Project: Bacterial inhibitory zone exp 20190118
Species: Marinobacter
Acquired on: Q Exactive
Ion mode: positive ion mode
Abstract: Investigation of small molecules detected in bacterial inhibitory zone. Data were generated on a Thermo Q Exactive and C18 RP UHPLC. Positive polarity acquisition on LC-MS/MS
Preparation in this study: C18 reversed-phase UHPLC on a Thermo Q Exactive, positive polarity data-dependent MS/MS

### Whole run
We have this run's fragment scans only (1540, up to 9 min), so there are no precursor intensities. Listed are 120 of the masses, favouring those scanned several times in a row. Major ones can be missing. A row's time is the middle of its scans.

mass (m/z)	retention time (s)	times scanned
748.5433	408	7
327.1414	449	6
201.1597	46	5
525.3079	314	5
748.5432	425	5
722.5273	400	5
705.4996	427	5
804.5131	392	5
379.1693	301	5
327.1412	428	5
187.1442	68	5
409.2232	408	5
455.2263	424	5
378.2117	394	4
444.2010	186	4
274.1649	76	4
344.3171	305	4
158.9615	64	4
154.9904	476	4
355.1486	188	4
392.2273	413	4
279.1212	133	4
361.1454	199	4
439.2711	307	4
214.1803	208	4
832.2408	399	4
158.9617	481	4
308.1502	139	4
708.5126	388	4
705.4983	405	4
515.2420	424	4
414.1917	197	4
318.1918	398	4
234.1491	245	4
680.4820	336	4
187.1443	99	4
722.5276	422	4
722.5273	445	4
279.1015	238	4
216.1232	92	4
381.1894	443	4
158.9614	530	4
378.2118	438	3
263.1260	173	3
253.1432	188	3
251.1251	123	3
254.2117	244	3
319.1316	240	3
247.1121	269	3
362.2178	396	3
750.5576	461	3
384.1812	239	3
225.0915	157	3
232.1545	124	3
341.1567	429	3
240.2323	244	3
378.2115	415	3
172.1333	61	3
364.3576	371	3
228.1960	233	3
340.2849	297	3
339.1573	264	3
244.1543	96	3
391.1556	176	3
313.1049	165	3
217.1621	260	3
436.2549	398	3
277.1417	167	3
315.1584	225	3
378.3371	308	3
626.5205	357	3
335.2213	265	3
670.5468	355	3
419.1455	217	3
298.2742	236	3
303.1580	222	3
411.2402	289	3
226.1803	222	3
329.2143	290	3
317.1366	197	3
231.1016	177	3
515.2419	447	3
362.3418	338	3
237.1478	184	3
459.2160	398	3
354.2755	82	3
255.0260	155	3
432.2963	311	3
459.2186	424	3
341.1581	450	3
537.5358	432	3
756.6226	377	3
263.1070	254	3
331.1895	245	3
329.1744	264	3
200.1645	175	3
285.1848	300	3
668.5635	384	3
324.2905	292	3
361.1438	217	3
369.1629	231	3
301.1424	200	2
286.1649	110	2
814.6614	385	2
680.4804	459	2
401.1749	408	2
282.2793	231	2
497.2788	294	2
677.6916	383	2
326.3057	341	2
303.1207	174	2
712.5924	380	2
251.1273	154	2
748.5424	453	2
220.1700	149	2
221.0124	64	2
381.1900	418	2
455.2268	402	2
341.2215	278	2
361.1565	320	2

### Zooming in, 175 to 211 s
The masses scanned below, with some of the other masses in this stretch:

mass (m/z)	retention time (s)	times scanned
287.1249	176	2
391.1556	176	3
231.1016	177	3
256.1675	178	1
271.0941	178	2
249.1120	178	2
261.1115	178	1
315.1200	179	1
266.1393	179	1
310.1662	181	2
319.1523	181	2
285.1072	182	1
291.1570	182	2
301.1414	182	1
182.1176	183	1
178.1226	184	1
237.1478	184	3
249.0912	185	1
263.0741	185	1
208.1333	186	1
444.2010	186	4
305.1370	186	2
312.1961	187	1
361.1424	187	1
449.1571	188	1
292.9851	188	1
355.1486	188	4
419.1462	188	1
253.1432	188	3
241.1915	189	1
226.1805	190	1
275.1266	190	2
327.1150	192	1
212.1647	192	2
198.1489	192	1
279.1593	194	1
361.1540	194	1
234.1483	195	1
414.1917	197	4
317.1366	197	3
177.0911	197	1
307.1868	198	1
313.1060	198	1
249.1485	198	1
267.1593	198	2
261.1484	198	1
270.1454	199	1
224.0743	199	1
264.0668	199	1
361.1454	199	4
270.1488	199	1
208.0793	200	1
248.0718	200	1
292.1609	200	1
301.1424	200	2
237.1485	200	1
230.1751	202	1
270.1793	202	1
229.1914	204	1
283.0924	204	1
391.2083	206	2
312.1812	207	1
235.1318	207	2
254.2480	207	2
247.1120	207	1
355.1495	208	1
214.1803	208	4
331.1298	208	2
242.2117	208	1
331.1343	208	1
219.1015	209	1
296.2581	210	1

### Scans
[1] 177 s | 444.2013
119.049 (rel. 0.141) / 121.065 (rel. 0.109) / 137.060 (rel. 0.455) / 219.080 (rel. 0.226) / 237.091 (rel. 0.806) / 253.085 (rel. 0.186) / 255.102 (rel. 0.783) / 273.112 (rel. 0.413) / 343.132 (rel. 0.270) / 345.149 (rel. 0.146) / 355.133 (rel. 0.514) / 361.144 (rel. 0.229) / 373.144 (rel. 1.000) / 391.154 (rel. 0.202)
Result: [M+NH4]+ of C24H26O7; a weak lead is OCc1cc(CO)c(O)c(Cc2cc(CO)c(O)c(Cc3cccc(CO)c3O)c2)c1 or something close to it. (p = 0.51). Class: Benzene and substituted derivatives.
Annotated peaks: 391.154 = C24H23O5+ loss of 2 H2O + NH3 | 373.144 = C24H21O4+ | 361.144 = C23H21O4+ | 355.133 = C24H19O3+ | 345.149 = C23H21O3+ | 343.132 = C23H19O3+ | 273.112 = C16H17O4+ | 255.102 = C16H15O3+ | 253.085 = C16H13O3+ | 237.091 = C16H13O2+ | 219.080 = C16H11O+ | 137.060 = C8H9O2+ | 121.065 = C8H9O+ | 119.049 = C8H7O+

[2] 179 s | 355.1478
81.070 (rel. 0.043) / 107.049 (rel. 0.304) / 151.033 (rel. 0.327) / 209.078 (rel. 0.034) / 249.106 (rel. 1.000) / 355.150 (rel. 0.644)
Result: C20H23N2O2S+; most likely C20H22N2O2S as [M+H]+. No structure assigned. (p = 0.85).
Annotated peaks: 355.150 = C20H23N2O2S+ precursor | 249.106 = C13H17N2OS+ | 151.033 = C7H7N2S+ | 107.049 = C7H7O+ | 81.070 = C6H9+

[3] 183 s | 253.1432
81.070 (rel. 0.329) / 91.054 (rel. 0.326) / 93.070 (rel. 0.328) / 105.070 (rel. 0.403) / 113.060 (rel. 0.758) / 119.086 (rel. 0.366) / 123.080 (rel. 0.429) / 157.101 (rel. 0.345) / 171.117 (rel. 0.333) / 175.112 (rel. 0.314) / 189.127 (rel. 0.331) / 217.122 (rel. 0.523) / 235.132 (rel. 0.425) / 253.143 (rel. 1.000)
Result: C14H21O4+; most likely C14H20O4 as [M+H]+. No structure assigned. (p = 0.93).
Annotated peaks: 253.143 = C14H21O4+ precursor | 235.132 = C14H19O3+ loss of H2O | 217.122 = C14H17O2+ loss of 2 H2O | 189.127 = C13H17O+ loss of CH2O2 + H2O | 175.112 = C12H15O+ loss of C2H6O3 | 171.117 = C13H15+ | 157.101 = C12H13+ | 123.080 = C8H11O+ | 119.086 = C9H11+ | 113.060 = C6H9O2+ | 105.070 = C8H9+ | 93.070 = C7H9+ | 91.054 = C7H7+ | 81.070 = C6H9+

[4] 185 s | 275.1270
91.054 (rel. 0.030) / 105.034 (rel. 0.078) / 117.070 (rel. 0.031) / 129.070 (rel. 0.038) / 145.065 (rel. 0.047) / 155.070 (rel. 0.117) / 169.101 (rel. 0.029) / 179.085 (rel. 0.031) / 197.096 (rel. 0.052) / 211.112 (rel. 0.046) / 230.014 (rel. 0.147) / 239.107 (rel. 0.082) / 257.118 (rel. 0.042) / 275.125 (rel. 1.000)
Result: Appears at about the same time as scan 3, and together they fit one molecule, C14H20O4, as [M+H]+ there and [M+Na]+ here. From this scan alone: Neutral losses: H2O to 257.118, 2 H2O to 239.107, CH2O2 + H2O to 211.112, C6H10O4 to 129.070. Low-mass fragments fit 129.070 C10H9+, 117.070 C9H9+.

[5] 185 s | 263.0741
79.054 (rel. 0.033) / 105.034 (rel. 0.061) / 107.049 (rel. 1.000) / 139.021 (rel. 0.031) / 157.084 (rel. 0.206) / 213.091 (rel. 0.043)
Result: Tentative formulas, best first: C14H15O3S+, score 0.32.

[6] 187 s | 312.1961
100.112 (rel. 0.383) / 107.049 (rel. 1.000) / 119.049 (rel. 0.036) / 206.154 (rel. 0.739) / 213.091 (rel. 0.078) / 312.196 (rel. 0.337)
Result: C20H26NO2+; most likely C20H25NO2 as [M+H]+. No structure assigned. (p = 0.92).
Annotated peaks: 312.196 = C20H26NO2+ precursor | 213.091 = C14H13O2+ loss of C6H13N | 206.154 = C13H20NO+ | 107.049 = C7H7O+ | 100.112 = C6H14N+

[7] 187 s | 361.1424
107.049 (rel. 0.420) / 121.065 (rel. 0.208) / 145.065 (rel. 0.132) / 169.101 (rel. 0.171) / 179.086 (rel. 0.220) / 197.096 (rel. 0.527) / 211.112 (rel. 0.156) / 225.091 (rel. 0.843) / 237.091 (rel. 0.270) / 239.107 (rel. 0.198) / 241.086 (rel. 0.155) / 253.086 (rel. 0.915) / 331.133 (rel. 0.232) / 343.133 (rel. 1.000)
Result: Ion formula C23H21O4+; adduct and structure open. Possibly formed in the source. (p = 0.99).
Annotated peaks: 343.133 = C23H19O3+ loss of H2O | 331.133 = C22H19O3+ loss of CH2O | 253.086 = C16H13O3+ | 241.086 = C15H13O3+ | 239.107 = C16H15O2+ | 237.091 = C16H13O2+ | 225.091 = C15H13O2+ | 211.112 = C15H15O+ | 197.096 = C14H13O+ | 179.086 = C14H11+ | 169.101 = C13H13+ | 145.065 = C10H9O+ | 121.065 = C8H9O+ | 107.049 = C7H7O+

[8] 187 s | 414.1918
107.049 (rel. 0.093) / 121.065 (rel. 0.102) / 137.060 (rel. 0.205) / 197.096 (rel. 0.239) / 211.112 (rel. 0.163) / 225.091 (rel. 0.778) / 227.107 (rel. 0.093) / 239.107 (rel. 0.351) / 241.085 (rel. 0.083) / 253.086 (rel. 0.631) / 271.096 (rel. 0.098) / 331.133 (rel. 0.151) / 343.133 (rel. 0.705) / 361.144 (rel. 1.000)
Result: [M+NH4]+ of C23H24O6; a weak lead is OCc1cc(CO)c(O)c(Cc2cc(Cc3cccc(CO)c3O)ccc2O)c1 or something close to it. (p = 0.51). Class: Benzene and substituted derivatives.
Annotated peaks: 361.144 = C23H21O4+ loss of 2 H2O + NH3 | 343.133 = C23H19O3+ | 331.133 = C22H19O3+ | 271.096 = C16H15O4+ | 253.086 = C16H13O3+ | 241.085 = C15H13O3+ | 239.107 = C16H15O2+ | 227.107 = C15H15O2+ | 225.091 = C15H13O2+ | 211.112 = C15H15O+ | 197.096 = C14H13O+ | 137.060 = C8H9O2+ | 121.065 = C8H9O+ | 107.049 = C7H7O+

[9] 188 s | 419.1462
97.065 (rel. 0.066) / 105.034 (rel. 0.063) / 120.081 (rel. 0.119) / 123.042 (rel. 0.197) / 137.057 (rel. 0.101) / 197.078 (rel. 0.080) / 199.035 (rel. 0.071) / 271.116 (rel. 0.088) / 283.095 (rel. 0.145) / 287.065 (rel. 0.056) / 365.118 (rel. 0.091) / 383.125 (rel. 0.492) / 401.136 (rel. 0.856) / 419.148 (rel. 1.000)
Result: Neutral losses: H2O to 401.136, 2 H2O to 383.125.

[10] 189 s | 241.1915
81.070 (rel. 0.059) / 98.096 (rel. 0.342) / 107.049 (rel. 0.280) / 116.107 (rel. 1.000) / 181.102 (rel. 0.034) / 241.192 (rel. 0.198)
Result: C13H25N2O2+; most likely C13H24N2O2 as [M+H]+. No structure assigned. (p = 0.95). Class: Organooxygen compounds.
Annotated peaks: 241.192 = C13H25N2O2+ precursor | 116.107 = C6H14NO+ | 107.049 = C7H7O+ | 98.096 = C6H12N+ | 81.070 = C6H9+
Chance of each structure for C13H24N2O2 [M+H]+: 0.07 1-cyclohexyl-3-(3-hydroxycyclohexyl)urea, O=C(NC1CCCCC1)NC1CCCC(O)C1 (in silico) | 0.03 1-cyclohexyl-3-[(2-hydroxycyclopentyl)methyl]urea, O=C(NCC1CCCC1O)NC1CCCCC1 | 0.90 something else

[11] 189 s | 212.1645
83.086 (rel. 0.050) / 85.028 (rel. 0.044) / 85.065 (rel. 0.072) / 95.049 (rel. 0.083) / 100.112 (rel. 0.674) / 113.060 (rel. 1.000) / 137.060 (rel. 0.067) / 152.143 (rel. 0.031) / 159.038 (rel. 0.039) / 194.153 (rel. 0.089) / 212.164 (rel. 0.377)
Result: C12H22NO2+; most likely C12H21NO2 as [M+H]+. No structure assigned. (p = 0.82).
Annotated peaks: 212.164 = C12H22NO2+ precursor | 194.153 = C12H20NO+ loss of H2O | 113.060 = C6H9O2+ loss of C6H13N | 100.112 = C6H14N+ | 95.049 = C6H7O+ | 85.065 = C5H9O+ | 85.028 = C4H5O2+ | 83.086 = C6H11+

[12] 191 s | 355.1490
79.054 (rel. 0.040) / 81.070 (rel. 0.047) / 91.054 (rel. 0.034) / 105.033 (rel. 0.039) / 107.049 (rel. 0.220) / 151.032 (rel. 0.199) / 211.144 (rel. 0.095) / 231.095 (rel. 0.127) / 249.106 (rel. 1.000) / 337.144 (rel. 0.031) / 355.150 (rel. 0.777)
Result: C20H23N2O2S+; most likely C20H22N2O2S as [M+H]+. No structure assigned. (p = 0.86).
Annotated peaks: 355.150 = C20H23N2O2S+ precursor | 249.106 = C13H17N2OS+ | 231.095 = C13H15N2S+ | 151.032 = C7H7N2S+ | 107.049 = C7H7O+ | 81.070 = C6H9+ | 79.054 = C6H7+

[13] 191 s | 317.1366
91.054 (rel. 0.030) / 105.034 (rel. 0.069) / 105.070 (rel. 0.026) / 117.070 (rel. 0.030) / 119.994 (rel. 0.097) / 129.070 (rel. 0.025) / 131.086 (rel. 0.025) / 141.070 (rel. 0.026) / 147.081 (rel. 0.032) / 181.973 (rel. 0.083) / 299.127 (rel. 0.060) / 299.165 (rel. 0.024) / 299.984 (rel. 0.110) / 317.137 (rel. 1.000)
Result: Best ion formula, uncertain: C16H22NaO5+. Another ion of the same compound would help confirm this. (p = 0.62).
Annotated peaks: 317.137 = C16H22NaO5+ precursor | 299.127 = C16H20NaO4+ loss of H2O | 147.081 = C10H11O+ | 141.070 = C11H9+ | 131.086 = C10H11+ | 129.070 = C10H9+ | 117.070 = C9H9+ | 105.070 = C8H9+ | 105.034 = C7H5O+ | 91.054 = C7H7+

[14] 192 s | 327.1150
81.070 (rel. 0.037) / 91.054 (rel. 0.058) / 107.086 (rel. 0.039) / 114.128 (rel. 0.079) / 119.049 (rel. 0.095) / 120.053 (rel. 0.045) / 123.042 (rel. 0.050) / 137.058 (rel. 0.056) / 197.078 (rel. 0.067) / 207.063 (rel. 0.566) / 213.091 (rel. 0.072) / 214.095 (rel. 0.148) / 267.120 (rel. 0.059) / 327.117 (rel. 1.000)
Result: Low-mass fragments fit 114.128 C7H16N+, 107.086 C8H11+, 81.070 C6H9+.

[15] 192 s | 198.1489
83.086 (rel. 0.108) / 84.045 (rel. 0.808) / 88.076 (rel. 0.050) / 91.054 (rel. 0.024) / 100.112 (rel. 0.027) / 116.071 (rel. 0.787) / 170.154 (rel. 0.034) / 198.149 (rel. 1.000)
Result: C11H20NO2+; most likely C11H19NO2 as [M+H]+. No structure assigned. (p = 0.90).
Annotated peaks: 198.149 = C11H20NO2+ precursor | 170.154 = C10H20NO+ loss of CO | 116.071 = C5H10NO2+ loss of C6H10 | 88.076 = C4H10NO+ | 84.045 = C4H6NO+ | 83.086 = C6H11+

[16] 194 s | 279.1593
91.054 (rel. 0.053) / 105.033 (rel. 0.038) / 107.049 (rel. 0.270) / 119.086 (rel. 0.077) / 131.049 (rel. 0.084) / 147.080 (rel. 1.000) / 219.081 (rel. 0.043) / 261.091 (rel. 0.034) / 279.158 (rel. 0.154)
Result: Ion formula C16H23O4+; adduct and structure open. (p = 1.00).
Annotated peaks: 279.158 = C16H23O4+ precursor | 147.080 = C10H11O+ | 131.049 = C9H7O+ | 119.086 = C9H11+ | 107.049 = C7H7O+ | 91.054 = C7H7+

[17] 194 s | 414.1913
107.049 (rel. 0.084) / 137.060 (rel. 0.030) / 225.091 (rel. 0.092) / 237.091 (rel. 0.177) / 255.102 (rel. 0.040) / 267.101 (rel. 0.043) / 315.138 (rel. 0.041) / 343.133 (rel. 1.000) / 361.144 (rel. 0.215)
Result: [M+NH4]+ of C23H24O6; a weak lead is OCc1cc(CO)c(O)c(Cc2cc(Cc3cccc(CO)c3O)ccc2O)c1 or something close to it. (p = 0.51). Class: Benzene and substituted derivatives.
Annotated peaks: 361.144 = C23H21O4+ loss of 2 H2O + NH3 | 343.133 = C23H19O3+ | 315.138 = C22H19O2+ | 267.101 = C17H15O3+ | 255.102 = C16H15O3+ | 237.091 = C16H13O2+ | 225.091 = C15H13O2+ | 107.049 = C7H7O+

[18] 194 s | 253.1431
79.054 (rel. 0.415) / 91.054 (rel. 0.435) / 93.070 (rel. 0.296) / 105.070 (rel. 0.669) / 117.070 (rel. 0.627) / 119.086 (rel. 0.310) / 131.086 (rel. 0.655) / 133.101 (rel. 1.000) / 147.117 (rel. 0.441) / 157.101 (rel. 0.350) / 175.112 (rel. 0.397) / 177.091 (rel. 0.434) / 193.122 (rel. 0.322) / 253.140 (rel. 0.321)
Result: Ion formula C14H21O4+; adduct and structure open. (p = 1.00).
Annotated peaks: 193.122 = C12H17O2+ loss of C2H4O2 | 177.091 = C11H13O2+ loss of C3H8O2 | 175.112 = C12H15O+ loss of C2H6O3 | 157.101 = C12H13+ | 147.117 = C11H15+ | 133.101 = C10H13+ | 131.086 = C10H11+ | 119.086 = C9H11+ | 117.070 = C9H9+ | 105.070 = C8H9+ | 93.070 = C7H9+ | 91.054 = C7H7+ | 79.054 = C6H7+

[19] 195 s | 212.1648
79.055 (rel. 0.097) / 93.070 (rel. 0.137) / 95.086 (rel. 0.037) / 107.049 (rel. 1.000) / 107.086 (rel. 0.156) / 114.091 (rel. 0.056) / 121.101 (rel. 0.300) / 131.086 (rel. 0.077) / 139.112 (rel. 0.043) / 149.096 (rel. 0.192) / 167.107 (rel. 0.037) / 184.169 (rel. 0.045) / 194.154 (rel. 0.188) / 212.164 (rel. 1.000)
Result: Ion formula C12H22NO2+; adduct and structure open. (p = 1.00).
Annotated peaks: 212.164 = C12H22NO2+ precursor | 194.154 = C12H20NO+ loss of H2O | 184.169 = C11H22NO+ loss of CO | 149.096 = C10H13O+ | 139.112 = C9H15O+ loss of C3H7NO | 131.086 = C10H11+ | 121.101 = C9H13+ loss of C3H9NO2 | 114.091 = C6H12NO+ loss of C6H10O | 107.086 = C8H11+ | 107.049 = C7H7O+ | 93.070 = C7H9+ | 79.055 = C6H7+

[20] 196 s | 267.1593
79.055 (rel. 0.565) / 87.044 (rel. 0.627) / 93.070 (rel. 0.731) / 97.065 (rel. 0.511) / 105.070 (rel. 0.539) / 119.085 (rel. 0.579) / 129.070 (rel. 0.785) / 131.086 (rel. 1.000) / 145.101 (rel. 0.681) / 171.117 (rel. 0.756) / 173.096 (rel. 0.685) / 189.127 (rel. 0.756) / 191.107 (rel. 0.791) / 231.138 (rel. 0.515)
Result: Best ion formula, uncertain: C15H23O4+. (p = 0.80).
Annotated peaks: 231.138 = C15H19O2+ loss of 2 H2O | 191.107 = C12H15O2+ loss of C3H8O2 | 189.127 = C13H17O+ loss of C2H6O3 | 173.096 = C12H13O+ | 171.117 = C13H15+ | 145.101 = C11H13+ | 131.086 = C10H11+ | 129.070 = C10H9+ | 119.085 = C9H11+ | 105.070 = C8H9+ | 97.065 = C6H9O+ | 93.070 = C7H9+ | 87.044 = C4H7O2+ | 79.055 = C6H7+

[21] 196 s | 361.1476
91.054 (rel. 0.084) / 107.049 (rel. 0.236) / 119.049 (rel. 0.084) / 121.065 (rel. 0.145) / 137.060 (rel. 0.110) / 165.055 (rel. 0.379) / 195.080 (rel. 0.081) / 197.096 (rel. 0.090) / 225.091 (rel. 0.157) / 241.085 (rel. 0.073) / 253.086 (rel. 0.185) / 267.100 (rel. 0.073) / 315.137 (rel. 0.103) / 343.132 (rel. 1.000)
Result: Appears at about the same time as scan 8, and the two masses fit one molecule, C23H24O6, as [M+NH4]+ there and [M+H-2H2O]+ here. The ion is then C23H21O4+.
Annotated peaks: 343.132 = C23H19O3+ loss of H2O | 315.137 = C22H19O2+ loss of CH2O2 | 267.100 = C17H15O3+ loss of C6H6O | 253.086 = C16H13O3+ | 241.085 = C15H13O3+ | 225.091 = C15H13O2+ | 197.096 = C14H13O+ | 195.080 = C14H11O+ | 165.055 = C9H9O3+ | 137.060 = C8H9O2+ | 121.065 = C8H9O+ | 119.049 = C8H7O+ | 107.049 = C7H7O+ | 91.054 = C7H7+

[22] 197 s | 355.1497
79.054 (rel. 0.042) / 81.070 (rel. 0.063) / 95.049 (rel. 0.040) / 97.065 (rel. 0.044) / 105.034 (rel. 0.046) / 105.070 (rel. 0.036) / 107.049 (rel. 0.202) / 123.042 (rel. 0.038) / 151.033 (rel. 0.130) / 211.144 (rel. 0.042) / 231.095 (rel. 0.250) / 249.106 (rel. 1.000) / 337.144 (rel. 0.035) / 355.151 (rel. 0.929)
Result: C20H23N2O2S+; most likely C20H22N2O2S as [M+H]+. No structure assigned. (p = 0.84).
Annotated peaks: 355.151 = C20H23N2O2S+ precursor | 249.106 = C13H17N2OS+ | 231.095 = C13H15N2S+ | 151.033 = C7H7N2S+ | 107.049 = C7H7O+ | 105.034 = C7H5O+ | 97.065 = C6H9O+ | 81.070 = C6H9+ | 79.054 = C6H7+

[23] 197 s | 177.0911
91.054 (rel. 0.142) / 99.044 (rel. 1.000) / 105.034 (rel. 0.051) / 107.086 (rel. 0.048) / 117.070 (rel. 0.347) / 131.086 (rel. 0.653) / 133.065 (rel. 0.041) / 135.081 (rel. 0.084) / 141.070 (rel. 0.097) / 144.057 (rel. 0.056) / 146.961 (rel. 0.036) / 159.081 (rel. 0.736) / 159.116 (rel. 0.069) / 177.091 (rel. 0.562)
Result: Ion formula C11H13O2+; adduct and structure open. (p = 1.00).
Annotated peaks: 177.091 = C11H13O2+ precursor | 159.081 = C11H11O+ loss of H2O | 141.070 = C11H9+ loss of 2 H2O | 135.081 = C9H11O+ loss of C2H2O | 133.065 = C9H9O+ loss of C2H4O | 131.086 = C10H11+ loss of CH2O2 | 117.070 = C9H9+ loss of C2H4O2 | 107.086 = C8H11+ loss of C3H2O2 | 105.034 = C7H5O+ loss of C4H8O | 99.044 = C5H7O2+ loss of C6H6 | 91.054 = C7H7+ loss of C4H6O2

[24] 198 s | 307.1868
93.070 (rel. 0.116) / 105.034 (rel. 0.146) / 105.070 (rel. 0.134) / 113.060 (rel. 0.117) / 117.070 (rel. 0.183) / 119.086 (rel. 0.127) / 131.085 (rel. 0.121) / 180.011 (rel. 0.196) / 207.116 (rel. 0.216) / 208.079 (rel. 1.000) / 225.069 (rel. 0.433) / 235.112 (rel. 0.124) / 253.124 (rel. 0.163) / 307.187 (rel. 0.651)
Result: Low-mass fragments fit 119.086 C9H11+, 105.070 C8H9+, 93.070 C7H9+.

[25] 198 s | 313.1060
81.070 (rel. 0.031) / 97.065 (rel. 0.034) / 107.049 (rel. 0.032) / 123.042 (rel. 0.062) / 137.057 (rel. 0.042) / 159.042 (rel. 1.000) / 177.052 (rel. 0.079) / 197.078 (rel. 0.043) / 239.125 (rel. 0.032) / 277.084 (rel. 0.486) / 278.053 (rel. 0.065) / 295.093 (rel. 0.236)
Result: Neutral losses: 2 H2O to 277.084. Tentative formulas, best first: C16H18NaO5+, score 0.26.

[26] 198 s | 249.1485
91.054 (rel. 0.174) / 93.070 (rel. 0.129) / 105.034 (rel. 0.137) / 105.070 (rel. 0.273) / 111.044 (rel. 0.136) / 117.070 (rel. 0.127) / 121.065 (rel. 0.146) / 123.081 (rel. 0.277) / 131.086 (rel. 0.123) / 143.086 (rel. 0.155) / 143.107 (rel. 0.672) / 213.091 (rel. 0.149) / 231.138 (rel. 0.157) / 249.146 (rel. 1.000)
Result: Neutral losses: H2O to 231.138. Tentative formulas, best first: C15H21O3+, score 0.85. If C15H21O3+: fragment formulas: 231.138 C15H19O2+, 143.107 C8H15O2+, 143.086 C11H11+, 131.086 C10H11+, 123.081 C8H11O+, 121.065 C8H9O+, 117.070 C9H9+, 111.044 C6H7O2+, 105.070 C8H9+, 105.034 C7H5O+, 93.070 C7H9+, 91.054 C7H7+. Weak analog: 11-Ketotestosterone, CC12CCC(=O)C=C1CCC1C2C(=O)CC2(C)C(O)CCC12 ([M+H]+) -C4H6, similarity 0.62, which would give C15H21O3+.

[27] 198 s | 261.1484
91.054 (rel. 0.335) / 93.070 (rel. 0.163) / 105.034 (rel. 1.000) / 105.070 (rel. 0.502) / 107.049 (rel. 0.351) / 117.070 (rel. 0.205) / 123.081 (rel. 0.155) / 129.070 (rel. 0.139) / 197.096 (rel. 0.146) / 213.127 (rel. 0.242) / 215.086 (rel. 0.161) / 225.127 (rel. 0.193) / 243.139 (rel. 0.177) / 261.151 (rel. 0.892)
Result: Ion formula C16H21O3+; adduct and structure open. (p = 1.00).
Annotated peaks: 261.151 = C16H21O3+ precursor | 243.139 = C16H19O2+ loss of H2O | 225.127 = C16H17O+ loss of 2 H2O | 213.127 = C15H17O+ loss of CH4O2 | 197.096 = C14H13O+ | 129.070 = C10H9+ | 123.081 = C8H11O+ | 117.070 = C9H9+ | 107.049 = C7H7O+ | 105.070 = C8H9+ | 105.034 = C7H5O+ | 93.070 = C7H9+ | 91.054 = C7H7+

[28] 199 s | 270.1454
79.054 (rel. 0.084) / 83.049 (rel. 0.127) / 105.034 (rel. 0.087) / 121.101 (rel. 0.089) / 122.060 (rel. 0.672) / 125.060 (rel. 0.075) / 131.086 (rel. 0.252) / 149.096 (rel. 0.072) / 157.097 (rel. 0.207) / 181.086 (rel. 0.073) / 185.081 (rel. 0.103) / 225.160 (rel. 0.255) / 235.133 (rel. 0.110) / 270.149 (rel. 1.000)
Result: Low-mass fragments fit 131.086 C10H11+, 121.101 C9H13+, 79.054 C6H7+.

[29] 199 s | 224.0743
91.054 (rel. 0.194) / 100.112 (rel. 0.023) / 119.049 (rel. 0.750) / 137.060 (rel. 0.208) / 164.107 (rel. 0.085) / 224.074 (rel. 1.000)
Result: Best ion formula, uncertain: C11H14NO2S+. (p = 0.74).
Annotated peaks: 224.074 = C11H14NO2S+ precursor | 164.107 = C10H14NO+ loss of COS | 137.060 = C8H9O2+ loss of C3H5NS | 119.049 = C8H7O+ | 91.054 = C7H7+

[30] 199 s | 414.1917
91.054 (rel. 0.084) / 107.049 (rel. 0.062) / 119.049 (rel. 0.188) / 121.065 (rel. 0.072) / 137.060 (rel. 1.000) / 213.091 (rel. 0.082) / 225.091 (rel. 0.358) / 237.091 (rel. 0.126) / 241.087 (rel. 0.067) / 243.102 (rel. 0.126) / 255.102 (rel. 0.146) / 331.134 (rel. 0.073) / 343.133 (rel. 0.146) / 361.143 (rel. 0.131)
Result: [M+NH4]+ of C23H24O6; a weak lead is OCc1cc(CO)c(O)c(Cc2cc(Cc3cccc(CO)c3O)ccc2O)c1 or something close to it. (p = 0.51). Class: Benzene and substituted derivatives.
Annotated peaks: 361.143 = C23H21O4+ loss of 2 H2O + NH3 | 343.133 = C23H19O3+ | 331.134 = C22H19O3+ | 255.102 = C16H15O3+ | 243.102 = C15H15O3+ | 241.087 = C15H13O3+ | 237.091 = C16H13O2+ | 225.091 = C15H13O2+ | 213.091 = C14H13O2+ | 137.060 = C8H9O2+ | 121.065 = C8H9O+ | 119.049 = C8H7O+ | 107.049 = C7H7O+ | 91.054 = C7H7+

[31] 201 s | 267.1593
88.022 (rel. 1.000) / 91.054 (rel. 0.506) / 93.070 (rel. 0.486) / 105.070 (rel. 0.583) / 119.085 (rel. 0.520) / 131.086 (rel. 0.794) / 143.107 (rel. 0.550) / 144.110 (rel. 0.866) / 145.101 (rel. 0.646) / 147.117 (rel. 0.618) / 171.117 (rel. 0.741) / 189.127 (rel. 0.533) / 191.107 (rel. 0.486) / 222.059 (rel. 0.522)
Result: Best ion formula, uncertain: C15H23O4+. (p = 0.80).
Annotated peaks: 191.107 = C12H15O2+ loss of C3H8O2 | 189.127 = C13H17O+ loss of C2H6O3 | 171.117 = C13H15+ | 147.117 = C11H15+ | 145.101 = C11H13+ | 143.107 = C8H15O2+ | 131.086 = C10H11+ | 119.085 = C9H11+ | 105.070 = C8H9+ | 93.070 = C7H9+ | 91.054 = C7H7+

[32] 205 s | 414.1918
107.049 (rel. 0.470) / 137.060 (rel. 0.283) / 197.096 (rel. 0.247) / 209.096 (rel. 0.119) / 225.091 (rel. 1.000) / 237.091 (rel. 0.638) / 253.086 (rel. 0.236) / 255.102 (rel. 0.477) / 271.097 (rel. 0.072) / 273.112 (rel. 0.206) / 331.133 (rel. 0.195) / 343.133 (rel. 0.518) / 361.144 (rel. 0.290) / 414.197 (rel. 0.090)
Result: [M+NH4]+ of C23H24O6; a weak lead is OCc1cc(CO)c(O)c(Cc2cc(Cc3cccc(CO)c3O)ccc2O)c1 or something close to it. (p = 0.51). Class: Benzene and substituted derivatives.
Annotated peaks: 361.144 = C23H21O4+ loss of 2 H2O + NH3 | 343.133 = C23H19O3+ | 331.133 = C22H19O3+ | 273.112 = C16H17O4+ | 271.097 = C16H15O4+ | 255.102 = C16H15O3+ | 253.086 = C16H13O3+ | 237.091 = C16H13O2+ | 225.091 = C15H13O2+ | 209.096 = C15H13O+ | 197.096 = C14H13O+ | 137.060 = C8H9O2+ | 107.049 = C7H7O+

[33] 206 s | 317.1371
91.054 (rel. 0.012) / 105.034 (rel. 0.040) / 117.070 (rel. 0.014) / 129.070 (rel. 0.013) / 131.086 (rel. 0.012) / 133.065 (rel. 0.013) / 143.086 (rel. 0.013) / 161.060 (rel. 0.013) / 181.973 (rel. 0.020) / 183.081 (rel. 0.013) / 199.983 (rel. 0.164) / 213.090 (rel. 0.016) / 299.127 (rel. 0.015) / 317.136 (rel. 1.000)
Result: Low-mass fragments fit 143.086 C11H11+, 131.086 C10H11+, 129.070 C10H9+, 91.054 C7H7+.

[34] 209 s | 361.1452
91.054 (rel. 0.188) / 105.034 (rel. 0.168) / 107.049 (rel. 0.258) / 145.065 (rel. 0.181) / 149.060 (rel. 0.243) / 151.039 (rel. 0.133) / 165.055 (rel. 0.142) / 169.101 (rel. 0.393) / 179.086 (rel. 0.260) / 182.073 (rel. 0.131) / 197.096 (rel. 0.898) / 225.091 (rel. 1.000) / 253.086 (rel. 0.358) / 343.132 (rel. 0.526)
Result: This mass peaks at the same time as that of scan 8, and the two masses fit one molecule, C23H24O6, as [M+NH4]+ there and [M+H-2H2O]+ here. The ion is then C23H21O4+.
Annotated peaks: 343.132 = C23H19O3+ loss of H2O | 253.086 = C16H13O3+ | 225.091 = C15H13O2+ | 197.096 = C14H13O+ | 179.086 = C14H11+ | 169.101 = C13H13+ | 165.055 = C9H9O3+ | 151.039 = C8H7O3+ | 149.060 = C9H9O2+ | 145.065 = C10H9O+ | 107.049 = C7H7O+ | 105.034 = C7H5O+ | 91.054 = C7H7+

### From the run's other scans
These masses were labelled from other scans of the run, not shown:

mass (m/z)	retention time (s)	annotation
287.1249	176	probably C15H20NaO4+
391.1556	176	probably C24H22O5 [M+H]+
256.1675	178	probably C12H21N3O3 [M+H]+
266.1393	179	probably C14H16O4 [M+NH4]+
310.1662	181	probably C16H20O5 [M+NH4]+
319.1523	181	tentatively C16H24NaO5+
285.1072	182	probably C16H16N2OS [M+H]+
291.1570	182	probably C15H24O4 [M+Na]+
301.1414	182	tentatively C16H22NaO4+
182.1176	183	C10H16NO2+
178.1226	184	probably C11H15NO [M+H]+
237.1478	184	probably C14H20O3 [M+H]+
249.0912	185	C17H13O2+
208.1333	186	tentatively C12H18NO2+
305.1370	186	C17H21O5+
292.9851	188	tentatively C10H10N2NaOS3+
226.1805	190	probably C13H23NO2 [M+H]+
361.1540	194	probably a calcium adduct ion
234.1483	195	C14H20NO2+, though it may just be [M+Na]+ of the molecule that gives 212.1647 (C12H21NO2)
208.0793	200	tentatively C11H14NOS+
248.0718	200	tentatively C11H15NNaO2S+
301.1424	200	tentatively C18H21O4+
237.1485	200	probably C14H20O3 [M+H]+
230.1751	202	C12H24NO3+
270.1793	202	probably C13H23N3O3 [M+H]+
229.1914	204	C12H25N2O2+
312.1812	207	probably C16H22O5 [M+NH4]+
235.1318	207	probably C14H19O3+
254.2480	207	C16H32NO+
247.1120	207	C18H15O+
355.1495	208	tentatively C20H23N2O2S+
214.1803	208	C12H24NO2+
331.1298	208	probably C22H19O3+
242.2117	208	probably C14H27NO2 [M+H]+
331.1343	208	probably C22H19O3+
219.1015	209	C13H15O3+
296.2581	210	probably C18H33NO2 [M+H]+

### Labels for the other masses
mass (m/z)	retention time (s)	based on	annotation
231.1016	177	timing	probably [M+H-H2O]+ of the molecule that gives 266.1393 (C14H16O4)
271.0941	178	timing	probably [M+Na]+ of the molecule that gives 266.1393 (C14H16O4)
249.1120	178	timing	probably [M+H]+ of the molecule that gives 266.1393 (C14H16O4)
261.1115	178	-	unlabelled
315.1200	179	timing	probably [M+Na]+ of the molecule that gives 310.1662 (C16H20O5)
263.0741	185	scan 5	unlabelled
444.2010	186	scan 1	tentatively OCc1cc(CO)c(O)c(Cc2cc(CO)c(O)c(Cc3cccc(CO)c3O)c2)c1 or an isomer, C24H26O7 [M+NH4]+
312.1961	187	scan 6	probably C20H25NO2 [M+H]+
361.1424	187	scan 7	C23H21O4+
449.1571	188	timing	probably [M+Na]+ of the molecule that gives 444.2010 (C24H26O7)
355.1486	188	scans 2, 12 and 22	probably C20H22N2O2S [M+H]+
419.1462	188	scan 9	unlabelled
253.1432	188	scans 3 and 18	probably C14H20O4 [M+H]+
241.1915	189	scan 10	probably C13H24N2O2 [M+H]+
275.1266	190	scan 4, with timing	probably [M+Na]+ of the molecule that gives 253.1432 (C14H20O4)
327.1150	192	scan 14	unlabelled
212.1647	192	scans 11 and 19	probably C12H21NO2 [M+H]+
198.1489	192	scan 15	probably C11H19NO2 [M+H]+
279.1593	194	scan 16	C16H23O4+
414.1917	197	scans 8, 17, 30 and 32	tentatively OCc1cc(CO)c(O)c(Cc2cc(Cc3cccc(CO)c3O)ccc2O)c1 or an isomer, C23H24O6 [M+NH4]+
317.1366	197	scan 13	tentatively C16H22NaO5+
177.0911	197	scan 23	C11H13O2+
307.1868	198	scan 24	unlabelled
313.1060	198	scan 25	unlabelled
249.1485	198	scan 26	unlabelled
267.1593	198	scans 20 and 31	tentatively C15H23O4+
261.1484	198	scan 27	C16H21O3+
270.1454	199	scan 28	unlabelled
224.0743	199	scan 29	tentatively C11H14NO2S+
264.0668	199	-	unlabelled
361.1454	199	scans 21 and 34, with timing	probably [M+H-2H2O]+ of the molecule that gives 414.1917 (C23H24O6)
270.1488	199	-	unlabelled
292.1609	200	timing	probably [M+Na]+ of the molecule that gives 270.1793 (C13H23N3O3)
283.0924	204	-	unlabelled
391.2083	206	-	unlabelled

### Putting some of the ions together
- At 179 s, 4 masses probably come from one molecule, C14H16O4: 266.1393 [M+NH4]+, 249.1120 [M+H]+, 271.0941 [M+Na]+ and 231.1016 [M+H-H2O]+.
- At 181 s, 2 masses probably come from one molecule, C16H20O5: 310.1662 [M+NH4]+ and 315.1200 [M+Na]+.
- At 186 s, 2 masses probably come from one molecule, tentatively OCc1cc(CO)c(O)c(Cc2cc(CO)c(O)c(Cc3cccc(CO)c3O)c2)c1 or an isomer (C24H26O7): 444.2010 [M+NH4]+ and 449.1571 [M+Na]+.
- At 188 s, 2 masses probably come from one molecule, C14H20O4: 253.1432 [M+H]+ and 275.1266 [M+Na]+.
- At 197 s, 2 masses probably come from one molecule, tentatively OCc1cc(CO)c(O)c(Cc2cc(Cc3cccc(CO)c3O)ccc2O)c1 or an isomer (C23H24O6): 414.1917 [M+NH4]+ and 361.1454 [M+H-2H2O]+.
- At 202 s, 2 masses probably come from one molecule, C13H23N3O3: 270.1793 [M+H]+ and 292.1609 [M+Na]+.